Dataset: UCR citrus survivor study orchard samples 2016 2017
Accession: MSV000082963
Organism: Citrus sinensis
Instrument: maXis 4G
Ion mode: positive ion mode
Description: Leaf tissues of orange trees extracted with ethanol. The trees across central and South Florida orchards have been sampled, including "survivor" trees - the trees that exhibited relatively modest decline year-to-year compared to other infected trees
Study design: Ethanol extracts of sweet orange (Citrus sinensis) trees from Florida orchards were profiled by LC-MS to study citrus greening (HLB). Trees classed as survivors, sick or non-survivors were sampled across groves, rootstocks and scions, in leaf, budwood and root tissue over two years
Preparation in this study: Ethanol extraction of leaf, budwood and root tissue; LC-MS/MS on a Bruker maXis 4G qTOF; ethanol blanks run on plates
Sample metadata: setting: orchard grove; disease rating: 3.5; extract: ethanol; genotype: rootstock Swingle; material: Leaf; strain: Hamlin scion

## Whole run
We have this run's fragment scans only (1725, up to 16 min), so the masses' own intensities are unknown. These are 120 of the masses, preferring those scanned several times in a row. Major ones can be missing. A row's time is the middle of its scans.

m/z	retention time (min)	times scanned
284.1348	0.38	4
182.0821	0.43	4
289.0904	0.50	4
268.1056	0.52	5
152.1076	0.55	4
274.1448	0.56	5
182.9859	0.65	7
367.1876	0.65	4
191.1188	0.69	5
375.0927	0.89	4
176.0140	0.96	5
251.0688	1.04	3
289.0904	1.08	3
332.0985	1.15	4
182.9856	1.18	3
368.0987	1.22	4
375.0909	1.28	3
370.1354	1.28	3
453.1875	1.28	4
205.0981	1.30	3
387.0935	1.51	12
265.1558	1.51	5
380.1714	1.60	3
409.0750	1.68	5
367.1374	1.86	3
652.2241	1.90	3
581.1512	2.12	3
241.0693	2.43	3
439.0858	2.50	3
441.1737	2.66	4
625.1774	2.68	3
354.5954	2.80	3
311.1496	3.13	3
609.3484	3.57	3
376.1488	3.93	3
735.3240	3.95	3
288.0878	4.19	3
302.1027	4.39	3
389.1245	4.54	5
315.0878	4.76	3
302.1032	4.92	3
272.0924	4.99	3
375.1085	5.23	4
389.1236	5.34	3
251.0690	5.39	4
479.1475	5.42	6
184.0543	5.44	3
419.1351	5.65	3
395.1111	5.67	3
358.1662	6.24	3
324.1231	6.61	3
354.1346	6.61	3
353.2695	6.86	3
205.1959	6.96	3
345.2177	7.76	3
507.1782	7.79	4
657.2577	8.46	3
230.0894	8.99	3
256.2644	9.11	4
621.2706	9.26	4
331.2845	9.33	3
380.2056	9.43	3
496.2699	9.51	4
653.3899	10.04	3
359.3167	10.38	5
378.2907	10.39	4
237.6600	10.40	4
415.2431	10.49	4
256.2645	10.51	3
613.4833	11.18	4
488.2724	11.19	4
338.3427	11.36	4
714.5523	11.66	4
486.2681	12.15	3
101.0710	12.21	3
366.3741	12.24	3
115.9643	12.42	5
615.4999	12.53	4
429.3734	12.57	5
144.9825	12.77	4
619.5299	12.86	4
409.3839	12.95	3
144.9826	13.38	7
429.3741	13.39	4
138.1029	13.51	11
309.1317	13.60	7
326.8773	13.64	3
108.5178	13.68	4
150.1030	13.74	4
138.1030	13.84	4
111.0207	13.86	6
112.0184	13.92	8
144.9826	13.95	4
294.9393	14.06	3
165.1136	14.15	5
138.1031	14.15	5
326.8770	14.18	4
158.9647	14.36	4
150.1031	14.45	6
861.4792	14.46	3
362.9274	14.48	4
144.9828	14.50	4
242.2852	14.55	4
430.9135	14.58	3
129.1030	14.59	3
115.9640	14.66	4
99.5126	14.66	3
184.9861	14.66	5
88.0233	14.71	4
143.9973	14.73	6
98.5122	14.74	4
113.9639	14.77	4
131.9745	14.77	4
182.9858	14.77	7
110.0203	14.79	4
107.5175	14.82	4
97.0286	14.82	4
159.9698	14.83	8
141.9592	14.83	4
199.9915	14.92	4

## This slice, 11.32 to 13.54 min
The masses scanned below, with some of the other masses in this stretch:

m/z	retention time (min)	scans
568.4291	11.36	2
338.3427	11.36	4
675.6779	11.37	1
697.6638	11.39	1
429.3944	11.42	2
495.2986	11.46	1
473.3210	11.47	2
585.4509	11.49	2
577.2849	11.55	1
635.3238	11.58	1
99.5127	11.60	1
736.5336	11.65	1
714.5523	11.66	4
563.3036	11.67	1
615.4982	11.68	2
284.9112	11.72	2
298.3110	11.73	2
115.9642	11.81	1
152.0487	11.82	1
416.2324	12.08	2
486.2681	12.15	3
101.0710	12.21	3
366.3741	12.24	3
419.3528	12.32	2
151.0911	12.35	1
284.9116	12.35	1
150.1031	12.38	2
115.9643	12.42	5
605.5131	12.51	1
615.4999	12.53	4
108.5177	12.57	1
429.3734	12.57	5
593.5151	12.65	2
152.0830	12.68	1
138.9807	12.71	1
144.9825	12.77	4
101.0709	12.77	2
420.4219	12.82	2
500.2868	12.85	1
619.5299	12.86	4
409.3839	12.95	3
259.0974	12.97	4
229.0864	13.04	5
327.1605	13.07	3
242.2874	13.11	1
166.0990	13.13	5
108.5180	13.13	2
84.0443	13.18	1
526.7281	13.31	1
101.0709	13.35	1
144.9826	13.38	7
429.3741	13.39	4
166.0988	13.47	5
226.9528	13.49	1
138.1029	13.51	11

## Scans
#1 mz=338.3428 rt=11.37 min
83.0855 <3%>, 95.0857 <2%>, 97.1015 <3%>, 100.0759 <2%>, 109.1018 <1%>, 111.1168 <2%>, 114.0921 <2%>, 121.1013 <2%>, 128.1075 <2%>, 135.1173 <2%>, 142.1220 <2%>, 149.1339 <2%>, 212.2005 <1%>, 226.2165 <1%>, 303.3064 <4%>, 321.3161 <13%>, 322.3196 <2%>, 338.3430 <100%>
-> [M+H]+ of FA 22:1 amide, C22H43NO; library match, given at the level the spectrum supports. Belongs to fatty acid amide.
Fragment ions: 83.0855: C6H11+; 95.0857: C7H11+; 97.1015: C7H13+; 100.0759: C5H10NO+; 109.1018: C8H13+; 111.1168: C8H15+; 114.0921: C6H12NO+; 121.1013: C9H13+; 128.1075: C7H14NO+; 135.1173: C10H15+; 142.1220: C8H16NO+; 149.1339: C11H17+; 212.2005: C13H26NO+; 226.2165: C14H28NO+; 303.3064: C22H39+ loss of H2O + NH3; 321.3161: C22H41O+ loss of NH3; 338.3430: precursor

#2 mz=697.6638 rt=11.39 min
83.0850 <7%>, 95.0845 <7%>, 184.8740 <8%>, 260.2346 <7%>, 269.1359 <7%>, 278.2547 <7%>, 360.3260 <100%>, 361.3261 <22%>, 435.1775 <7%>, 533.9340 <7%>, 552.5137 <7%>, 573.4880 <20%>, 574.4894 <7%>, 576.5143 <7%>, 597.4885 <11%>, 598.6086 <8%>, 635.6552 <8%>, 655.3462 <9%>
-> Comes out with scan 1, and the two masses fit one molecule, C22H43NO, as [M+H]+ there and [2M+Na]+ here. The ion is then C44H86N2NaO2+.
Fragment ions: 83.0850: C6H11+; 260.2346: C16H31NNa+; 552.5137: C36H67NNaO+

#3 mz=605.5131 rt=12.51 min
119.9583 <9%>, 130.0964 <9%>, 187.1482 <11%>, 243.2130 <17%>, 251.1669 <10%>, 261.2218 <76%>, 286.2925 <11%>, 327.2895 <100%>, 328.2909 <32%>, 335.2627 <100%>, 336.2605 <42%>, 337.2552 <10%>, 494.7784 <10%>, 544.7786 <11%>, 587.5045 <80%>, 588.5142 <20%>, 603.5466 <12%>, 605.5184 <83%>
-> Ion formula C38H69O5+; adduct and structure open. (p = 0.97). Likely class: Glycerolipids. A better scan would help confirm this.
Fragment ions: 187.1482: C14H19+; 243.2130: C18H27+; 251.1669: C15H23O3+; 261.2218: C18H29O+; 327.2895: C20H39O3+; 587.5045: C38H67O4+ loss of H2O; 605.5184: precursor

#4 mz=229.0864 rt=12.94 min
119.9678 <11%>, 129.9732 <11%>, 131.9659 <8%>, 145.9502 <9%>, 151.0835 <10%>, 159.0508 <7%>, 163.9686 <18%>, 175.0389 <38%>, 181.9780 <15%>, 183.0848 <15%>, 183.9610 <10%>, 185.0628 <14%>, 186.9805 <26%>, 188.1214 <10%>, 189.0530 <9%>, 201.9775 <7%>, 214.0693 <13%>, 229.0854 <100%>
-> Best ion formula, uncertain: C14H13O3+.

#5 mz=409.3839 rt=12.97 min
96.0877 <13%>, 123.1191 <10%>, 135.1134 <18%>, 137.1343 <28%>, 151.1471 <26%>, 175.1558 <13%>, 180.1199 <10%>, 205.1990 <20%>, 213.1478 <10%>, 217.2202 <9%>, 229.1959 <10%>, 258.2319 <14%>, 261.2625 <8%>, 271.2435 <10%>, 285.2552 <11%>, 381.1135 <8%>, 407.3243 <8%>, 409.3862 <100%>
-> Best ion formula, uncertain: C30H49+.

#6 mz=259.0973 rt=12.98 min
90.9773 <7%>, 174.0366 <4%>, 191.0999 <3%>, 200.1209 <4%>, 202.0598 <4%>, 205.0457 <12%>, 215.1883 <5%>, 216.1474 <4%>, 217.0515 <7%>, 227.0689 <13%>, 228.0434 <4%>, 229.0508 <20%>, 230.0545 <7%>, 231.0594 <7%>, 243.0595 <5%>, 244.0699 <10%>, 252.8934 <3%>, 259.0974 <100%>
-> Likely formula C15H14O4 ([M+H]+, ion C15H15O4+).

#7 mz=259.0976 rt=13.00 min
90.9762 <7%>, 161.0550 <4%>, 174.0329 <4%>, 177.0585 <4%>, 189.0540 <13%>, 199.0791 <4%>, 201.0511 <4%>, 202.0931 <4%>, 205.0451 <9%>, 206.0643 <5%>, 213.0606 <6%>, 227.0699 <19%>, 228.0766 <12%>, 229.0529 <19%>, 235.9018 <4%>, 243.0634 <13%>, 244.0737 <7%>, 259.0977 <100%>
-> Likely formula C15H14O4 ([M+H]+, ion C15H15O4+).

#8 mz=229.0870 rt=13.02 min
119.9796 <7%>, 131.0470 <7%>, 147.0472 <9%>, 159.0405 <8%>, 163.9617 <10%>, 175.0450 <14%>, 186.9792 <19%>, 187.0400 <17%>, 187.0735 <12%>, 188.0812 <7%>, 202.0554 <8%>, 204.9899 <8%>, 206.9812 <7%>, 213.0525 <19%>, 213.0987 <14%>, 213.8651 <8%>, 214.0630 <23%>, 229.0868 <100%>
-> Best ion formula, uncertain: C14H13O3+.

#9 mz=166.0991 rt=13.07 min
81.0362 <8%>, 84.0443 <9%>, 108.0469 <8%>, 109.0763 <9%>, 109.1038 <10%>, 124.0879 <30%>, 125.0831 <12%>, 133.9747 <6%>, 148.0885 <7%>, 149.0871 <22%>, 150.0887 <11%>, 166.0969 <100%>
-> Best ion formula, uncertain: C8H12N3O+. A better scan would help confirm this. (p = 0.75).
Fragment ions: 84.0443: C4H6NO+ loss of C4H6N2; 109.0763: C6H9N2+ loss of C2H3NO; 124.0879: C6H10N3+ loss of C2H2O; 148.0885: C8H10N3+ loss of H2O; 166.0969: precursor

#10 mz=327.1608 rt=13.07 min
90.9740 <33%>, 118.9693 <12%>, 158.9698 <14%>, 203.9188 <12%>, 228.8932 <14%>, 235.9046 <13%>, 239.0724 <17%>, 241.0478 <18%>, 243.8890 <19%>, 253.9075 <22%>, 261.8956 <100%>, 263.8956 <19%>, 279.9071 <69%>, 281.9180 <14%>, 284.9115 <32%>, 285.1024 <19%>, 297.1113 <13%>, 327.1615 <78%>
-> Best ion formula, uncertain: C20H23O4+. A better scan would help confirm this. Much of the strong signal is not assigned to this ion.

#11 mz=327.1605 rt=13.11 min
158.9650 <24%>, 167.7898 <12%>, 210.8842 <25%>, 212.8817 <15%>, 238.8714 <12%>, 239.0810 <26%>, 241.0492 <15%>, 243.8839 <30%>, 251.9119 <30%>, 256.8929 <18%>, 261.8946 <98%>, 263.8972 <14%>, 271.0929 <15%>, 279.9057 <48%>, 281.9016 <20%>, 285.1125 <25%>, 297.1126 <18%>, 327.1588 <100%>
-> Best ion formula, uncertain: C20H23O4+. A better scan would help confirm this. Much of the strong signal is not assigned to this ion.

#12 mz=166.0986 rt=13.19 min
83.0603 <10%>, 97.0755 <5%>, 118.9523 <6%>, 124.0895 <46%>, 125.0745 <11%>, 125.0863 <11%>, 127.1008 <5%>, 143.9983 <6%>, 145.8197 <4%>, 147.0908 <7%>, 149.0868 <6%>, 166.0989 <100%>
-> Best ion formula, uncertain: C8H12N3O+. A better scan would help confirm this.

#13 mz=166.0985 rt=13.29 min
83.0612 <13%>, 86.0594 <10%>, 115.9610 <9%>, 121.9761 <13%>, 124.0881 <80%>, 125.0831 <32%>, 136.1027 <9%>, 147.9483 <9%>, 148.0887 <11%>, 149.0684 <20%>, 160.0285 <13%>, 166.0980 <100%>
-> Best ion formula, uncertain: C8H12N3O+. A better scan would help confirm this. (p = 0.65).
Fragment ions: 83.0612: C4H7N2+ loss of C4H5NO; 86.0594: C4H8NO+ loss of C4H4N2; 124.0881: C6H10N3+ loss of C2H2O; 166.0980: precursor

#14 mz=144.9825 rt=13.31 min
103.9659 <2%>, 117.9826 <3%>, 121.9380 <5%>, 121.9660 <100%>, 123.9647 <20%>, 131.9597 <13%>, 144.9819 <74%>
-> Likely inorganic or metal-containing ion. (p = 0.80)

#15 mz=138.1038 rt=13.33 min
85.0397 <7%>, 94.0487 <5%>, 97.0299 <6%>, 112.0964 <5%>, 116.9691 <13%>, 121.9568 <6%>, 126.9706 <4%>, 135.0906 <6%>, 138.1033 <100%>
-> Best ion formula, uncertain: C7H12N3+. A better scan would help confirm this.

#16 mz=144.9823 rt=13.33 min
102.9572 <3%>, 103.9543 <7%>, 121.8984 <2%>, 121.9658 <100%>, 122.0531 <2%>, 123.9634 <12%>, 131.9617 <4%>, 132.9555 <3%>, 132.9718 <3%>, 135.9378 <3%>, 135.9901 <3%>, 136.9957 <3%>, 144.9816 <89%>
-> Likely inorganic or metal-containing ion. (p = 0.80)

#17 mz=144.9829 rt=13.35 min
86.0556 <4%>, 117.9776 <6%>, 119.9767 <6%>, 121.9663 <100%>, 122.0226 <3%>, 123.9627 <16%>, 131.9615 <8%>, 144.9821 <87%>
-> Likely inorganic or metal-containing ion. (p = 0.80)

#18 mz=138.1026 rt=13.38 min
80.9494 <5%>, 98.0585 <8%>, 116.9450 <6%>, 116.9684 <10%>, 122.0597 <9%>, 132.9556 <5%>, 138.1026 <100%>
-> Best ion formula, uncertain: C7H12N3+. A better scan would help confirm this.

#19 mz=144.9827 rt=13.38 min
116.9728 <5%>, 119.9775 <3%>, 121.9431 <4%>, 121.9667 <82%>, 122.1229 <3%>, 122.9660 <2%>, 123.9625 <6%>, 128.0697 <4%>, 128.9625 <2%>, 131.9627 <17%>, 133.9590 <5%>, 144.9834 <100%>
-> Likely inorganic or metal-containing ion. (p = 0.80)

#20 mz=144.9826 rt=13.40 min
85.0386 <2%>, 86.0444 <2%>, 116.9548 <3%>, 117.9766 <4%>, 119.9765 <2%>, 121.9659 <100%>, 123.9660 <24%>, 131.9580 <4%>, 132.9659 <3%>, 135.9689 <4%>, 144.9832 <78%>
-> Likely inorganic or metal-containing ion. (p = 0.80)

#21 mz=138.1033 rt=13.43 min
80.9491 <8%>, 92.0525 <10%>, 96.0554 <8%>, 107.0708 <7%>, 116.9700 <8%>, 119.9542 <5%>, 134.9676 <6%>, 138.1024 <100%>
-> Best ion formula, uncertain: C7H12N3+. A better scan would help confirm this.

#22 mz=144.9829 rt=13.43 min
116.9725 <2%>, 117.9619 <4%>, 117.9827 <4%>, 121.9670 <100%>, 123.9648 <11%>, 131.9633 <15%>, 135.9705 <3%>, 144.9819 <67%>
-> Likely inorganic or metal-containing ion. (p = 0.80)

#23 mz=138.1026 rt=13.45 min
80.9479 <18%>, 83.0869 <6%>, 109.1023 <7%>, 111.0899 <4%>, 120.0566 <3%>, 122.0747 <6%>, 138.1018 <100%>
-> Best ion formula, uncertain: C7H12N3+. A better scan would help confirm this.

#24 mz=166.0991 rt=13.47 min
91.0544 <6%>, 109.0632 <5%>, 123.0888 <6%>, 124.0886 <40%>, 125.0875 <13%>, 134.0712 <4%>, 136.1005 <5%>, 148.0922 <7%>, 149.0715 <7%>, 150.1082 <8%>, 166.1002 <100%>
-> Neutral losses: C2H2O to 124.0886. Fragments with one fitting formula: 91.0544 C7H7+. No formula scored well. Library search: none.

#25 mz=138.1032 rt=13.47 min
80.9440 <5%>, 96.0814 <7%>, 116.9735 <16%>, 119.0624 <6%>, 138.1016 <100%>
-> Ion formula C7H12N3+; adduct and structure open. A better scan would help confirm this.

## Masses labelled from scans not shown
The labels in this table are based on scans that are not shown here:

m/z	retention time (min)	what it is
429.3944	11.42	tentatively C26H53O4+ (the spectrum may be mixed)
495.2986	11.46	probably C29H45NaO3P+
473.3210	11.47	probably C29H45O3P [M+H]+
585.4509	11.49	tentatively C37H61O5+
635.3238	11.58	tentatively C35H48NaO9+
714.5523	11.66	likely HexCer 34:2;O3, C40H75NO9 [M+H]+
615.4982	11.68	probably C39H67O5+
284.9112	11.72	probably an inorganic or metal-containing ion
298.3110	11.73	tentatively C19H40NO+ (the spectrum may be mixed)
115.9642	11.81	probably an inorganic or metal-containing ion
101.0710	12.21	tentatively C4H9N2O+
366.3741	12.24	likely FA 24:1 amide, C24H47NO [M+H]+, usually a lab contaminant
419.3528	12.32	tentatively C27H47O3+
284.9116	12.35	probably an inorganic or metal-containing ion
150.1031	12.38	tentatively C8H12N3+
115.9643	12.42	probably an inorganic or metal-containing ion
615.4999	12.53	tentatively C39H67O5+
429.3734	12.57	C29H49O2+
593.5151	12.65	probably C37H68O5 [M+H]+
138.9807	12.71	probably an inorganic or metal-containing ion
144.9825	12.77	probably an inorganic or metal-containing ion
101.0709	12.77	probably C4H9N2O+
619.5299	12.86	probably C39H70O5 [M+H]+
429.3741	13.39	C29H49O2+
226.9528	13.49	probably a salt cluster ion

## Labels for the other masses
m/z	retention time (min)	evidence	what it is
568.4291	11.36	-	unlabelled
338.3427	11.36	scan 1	putatively FA 22:1 amide, C22H43NO [M+H]+, usually a lab contaminant
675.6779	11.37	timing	probably [2M+H]+ of the molecule that gives 338.3427 (putatively FA 22:1 amide), usually a lab contaminant
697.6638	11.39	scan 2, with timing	probably [2M+Na]+ of the molecule that gives 338.3427 (putatively FA 22:1 amide), usually a lab contaminant
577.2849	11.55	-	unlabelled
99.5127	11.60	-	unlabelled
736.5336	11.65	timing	probably [M+Na]+ of the molecule that gives 714.5523 (likely HexCer 34:2;O3)
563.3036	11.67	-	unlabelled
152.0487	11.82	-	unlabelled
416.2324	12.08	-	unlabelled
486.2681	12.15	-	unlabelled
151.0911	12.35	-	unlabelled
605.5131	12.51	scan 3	probably C38H69O5+
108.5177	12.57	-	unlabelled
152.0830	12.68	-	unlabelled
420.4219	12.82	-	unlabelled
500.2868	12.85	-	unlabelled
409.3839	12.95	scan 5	tentatively C30H49+
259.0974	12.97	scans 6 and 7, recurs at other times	probably C15H14O4 [M+H]+ (perhaps background, or a peak's tail)
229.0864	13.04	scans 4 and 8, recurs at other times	tentatively C14H13O3+ (perhaps background, or a peak's tail)
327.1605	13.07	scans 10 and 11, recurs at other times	tentatively C20H23O4+ (the spectrum may be mixed) (perhaps background, or a peak's tail)
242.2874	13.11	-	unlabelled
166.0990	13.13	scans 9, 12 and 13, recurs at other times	tentatively C8H12N3O+ (perhaps background, or a peak's tail)
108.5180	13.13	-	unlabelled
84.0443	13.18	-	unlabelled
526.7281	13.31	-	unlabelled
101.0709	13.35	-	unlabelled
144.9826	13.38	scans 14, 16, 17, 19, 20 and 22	probably an inorganic or metal-containing ion
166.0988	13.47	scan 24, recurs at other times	unlabelled (perhaps background, or a peak's tail)
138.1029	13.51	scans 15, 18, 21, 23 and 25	tentatively C7H12N3+

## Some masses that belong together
- At 11.36 min, 3 masses probably come from one molecule, putatively FA 22:1 amide (C22H43NO), usually a lab contaminant: 338.3427 [M+H]+, 675.6779 [2M+H]+ and 697.6638 [2M+Na]+.
- At 11.66 min, 2 masses probably come from one molecule, likely HexCer 34:2;O3 (C40H75NO9): 714.5523 [M+H]+ and 736.5336 [M+Na]+.